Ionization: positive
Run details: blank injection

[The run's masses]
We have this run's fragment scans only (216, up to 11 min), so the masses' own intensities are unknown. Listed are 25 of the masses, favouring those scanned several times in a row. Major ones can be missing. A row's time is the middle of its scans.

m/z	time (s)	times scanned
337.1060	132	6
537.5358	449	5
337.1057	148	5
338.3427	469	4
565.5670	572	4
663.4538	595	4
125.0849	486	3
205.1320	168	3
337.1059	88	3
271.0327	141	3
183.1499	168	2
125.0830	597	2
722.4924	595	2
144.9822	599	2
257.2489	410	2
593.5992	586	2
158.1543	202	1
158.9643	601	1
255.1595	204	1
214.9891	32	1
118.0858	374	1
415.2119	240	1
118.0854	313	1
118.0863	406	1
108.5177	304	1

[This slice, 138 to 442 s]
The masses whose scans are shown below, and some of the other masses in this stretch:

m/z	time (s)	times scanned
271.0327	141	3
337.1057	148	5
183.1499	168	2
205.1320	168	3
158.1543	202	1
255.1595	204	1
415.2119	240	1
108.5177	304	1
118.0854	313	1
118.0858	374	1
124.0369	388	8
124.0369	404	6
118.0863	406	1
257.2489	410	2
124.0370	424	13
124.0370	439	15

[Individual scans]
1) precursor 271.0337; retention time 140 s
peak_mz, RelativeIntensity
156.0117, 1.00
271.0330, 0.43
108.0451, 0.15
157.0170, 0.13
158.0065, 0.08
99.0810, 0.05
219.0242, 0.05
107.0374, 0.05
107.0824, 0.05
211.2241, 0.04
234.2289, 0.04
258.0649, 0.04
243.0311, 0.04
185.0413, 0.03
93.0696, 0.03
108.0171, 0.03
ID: C9H10N4O2S2, seen as [M+H]+; assigned to sulfamethizole, Cc1nnc(NS(=O)(=O)c2ccc(N)cc2)s1. Estimated probability 0.92.
Structure candidates for C9H10N4O2S2 [M+H]+, most likely first:
sulfamethizole, Cc1nnc(NS(=O)(=O)c2ccc(N)cc2)s1 (0.92)
none of these (0.08)
Peak assignments:
m/z 271.0330 C9H11N4O2S2+ precursor
m/z 156.0117 C6H6NO2S+ from *S(=O)(=O)c1ccc(N)cc1
m/z 108.0451 C6H6NO+

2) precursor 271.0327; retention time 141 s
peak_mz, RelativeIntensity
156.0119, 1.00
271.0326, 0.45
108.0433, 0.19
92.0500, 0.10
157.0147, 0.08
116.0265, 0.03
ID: sulfamethizole, C9H10N4O2S2, [M+H]+, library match (level 2). SMILES Cc1nnc(NS(=O)(=O)c2ccc(N)cc2)s1. Class: Benzene and substituted derivatives.
Peak assignments:
m/z 271.0326 C9H11N4O2S2+ precursor
m/z 156.0119 C6H6NO2S+ from *S(=O)(=O)c1ccc(N)cc1
m/z 116.0265 C3H6N3S+
m/z 92.0500 C6H6N+ from *c1ccc(N)cc1

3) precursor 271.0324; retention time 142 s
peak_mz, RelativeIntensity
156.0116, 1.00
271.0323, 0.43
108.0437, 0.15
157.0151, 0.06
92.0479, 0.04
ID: C9H10N4O2S2, seen as [M+H]+. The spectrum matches sulfamethizole, Cc1nnc(NS(=O)(=O)c2ccc(N)cc2)s1 (MSI level 2). No standard was run, so an isomer is possible. Compound class: Benzenoids > Benzene and substituted derivatives.
Peak assignments:
m/z 271.0323 C9H11N4O2S2+ precursor
m/z 156.0116 C6H6NO2S+ from *S(=O)(=O)c1ccc(N)cc1
m/z 108.0437 C6H6NO+

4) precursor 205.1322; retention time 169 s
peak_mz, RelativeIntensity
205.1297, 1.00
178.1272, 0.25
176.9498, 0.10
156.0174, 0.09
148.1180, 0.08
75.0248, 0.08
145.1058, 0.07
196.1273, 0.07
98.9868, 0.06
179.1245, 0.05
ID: Ion formula C10H18N2NaO+; adduct and structure open. A better scan would help confirm this.

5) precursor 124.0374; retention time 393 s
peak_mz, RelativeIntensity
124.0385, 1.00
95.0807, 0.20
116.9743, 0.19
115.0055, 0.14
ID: Best ion formula, uncertain: C4H7NNaO2+. A better scan would help confirm this.

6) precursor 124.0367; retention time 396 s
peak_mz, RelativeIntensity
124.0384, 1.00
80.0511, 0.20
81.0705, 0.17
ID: Best ion formula, uncertain: C4H7NNaO2+. A better scan would help confirm this.

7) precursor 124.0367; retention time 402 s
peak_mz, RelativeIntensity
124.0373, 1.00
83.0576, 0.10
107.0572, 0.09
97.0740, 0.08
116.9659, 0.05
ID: Best ion formula, uncertain: C4H7NNaO2+. A better scan would help confirm this.

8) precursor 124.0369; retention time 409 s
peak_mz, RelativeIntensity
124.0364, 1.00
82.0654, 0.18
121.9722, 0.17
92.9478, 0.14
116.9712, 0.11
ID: Best ion formula, uncertain: C4H7NNaO2+. A better scan would help confirm this.

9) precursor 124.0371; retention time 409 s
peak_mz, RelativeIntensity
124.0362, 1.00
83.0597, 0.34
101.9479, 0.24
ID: Best ion formula, uncertain: C4H7NNaO2+. A better scan would help confirm this.

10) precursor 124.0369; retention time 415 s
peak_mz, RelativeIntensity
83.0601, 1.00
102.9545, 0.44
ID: Best ion formula, uncertain: C4H7NNaO2+. A better scan would help confirm this.

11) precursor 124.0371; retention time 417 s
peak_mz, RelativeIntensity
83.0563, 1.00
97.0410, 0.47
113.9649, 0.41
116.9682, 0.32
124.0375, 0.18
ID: Best ion formula, uncertain: C4H7NNaO2+. A better scan would help confirm this.

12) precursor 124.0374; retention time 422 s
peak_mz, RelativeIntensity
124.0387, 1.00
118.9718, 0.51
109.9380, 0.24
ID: Best ion formula, uncertain: C4H7NNaO2+. A better scan would help confirm this.

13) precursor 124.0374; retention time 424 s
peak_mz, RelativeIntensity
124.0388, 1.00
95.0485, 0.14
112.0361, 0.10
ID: Best ion formula, uncertain: C4H7NNaO2+. A better scan would help confirm this.

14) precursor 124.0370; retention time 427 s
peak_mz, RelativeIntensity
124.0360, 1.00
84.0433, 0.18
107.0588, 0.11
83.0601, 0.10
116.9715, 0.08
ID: Best ion formula, uncertain: C4H7NNaO2+. A better scan would help confirm this.

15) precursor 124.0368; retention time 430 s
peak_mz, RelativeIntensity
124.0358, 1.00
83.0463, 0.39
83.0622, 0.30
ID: Best ion formula, uncertain: C4H7NNaO2+. A better scan would help confirm this.

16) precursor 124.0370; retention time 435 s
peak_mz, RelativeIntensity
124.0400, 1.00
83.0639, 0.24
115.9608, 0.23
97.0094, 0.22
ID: Best ion formula, uncertain: C4H7NNaO2+. A better scan would help confirm this.

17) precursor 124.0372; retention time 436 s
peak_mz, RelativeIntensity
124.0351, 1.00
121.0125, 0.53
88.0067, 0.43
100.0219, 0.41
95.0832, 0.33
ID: Best ion formula, uncertain: C4H7NNaO2+. A better scan would help confirm this.

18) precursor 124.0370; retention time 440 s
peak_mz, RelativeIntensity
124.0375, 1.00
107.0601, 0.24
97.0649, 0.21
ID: Best ion formula, uncertain: C4H7NNaO2+. A better scan would help confirm this.

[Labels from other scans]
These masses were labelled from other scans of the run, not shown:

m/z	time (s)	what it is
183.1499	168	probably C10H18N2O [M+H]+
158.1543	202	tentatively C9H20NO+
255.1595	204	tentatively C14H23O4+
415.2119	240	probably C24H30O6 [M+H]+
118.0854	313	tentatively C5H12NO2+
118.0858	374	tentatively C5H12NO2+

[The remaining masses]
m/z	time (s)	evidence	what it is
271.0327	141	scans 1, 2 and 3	sulfamethizole, C9H10N4O2S2 [M+H]+, often an added standard
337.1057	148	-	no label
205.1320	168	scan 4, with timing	probably [M+Na]+ of the molecule that gives 183.1499 (C10H18N2O)
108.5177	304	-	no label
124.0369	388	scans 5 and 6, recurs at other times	tentatively C4H7NNaO2+ (perhaps background, or a peak's tail)
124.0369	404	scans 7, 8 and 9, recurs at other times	tentatively C4H7NNaO2+ (perhaps background, or a peak's tail)
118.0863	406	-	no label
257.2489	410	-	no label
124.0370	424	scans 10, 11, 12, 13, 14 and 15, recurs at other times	tentatively C4H7NNaO2+ (perhaps background, or a peak's tail)
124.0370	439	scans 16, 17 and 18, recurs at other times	tentatively C4H7NNaO2+ (perhaps background, or a peak's tail)

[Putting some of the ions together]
- At 168 s, 2 masses probably come from one molecule, C10H18N2O: 183.1499 [M+H]+ and 205.1320 [M+Na]+.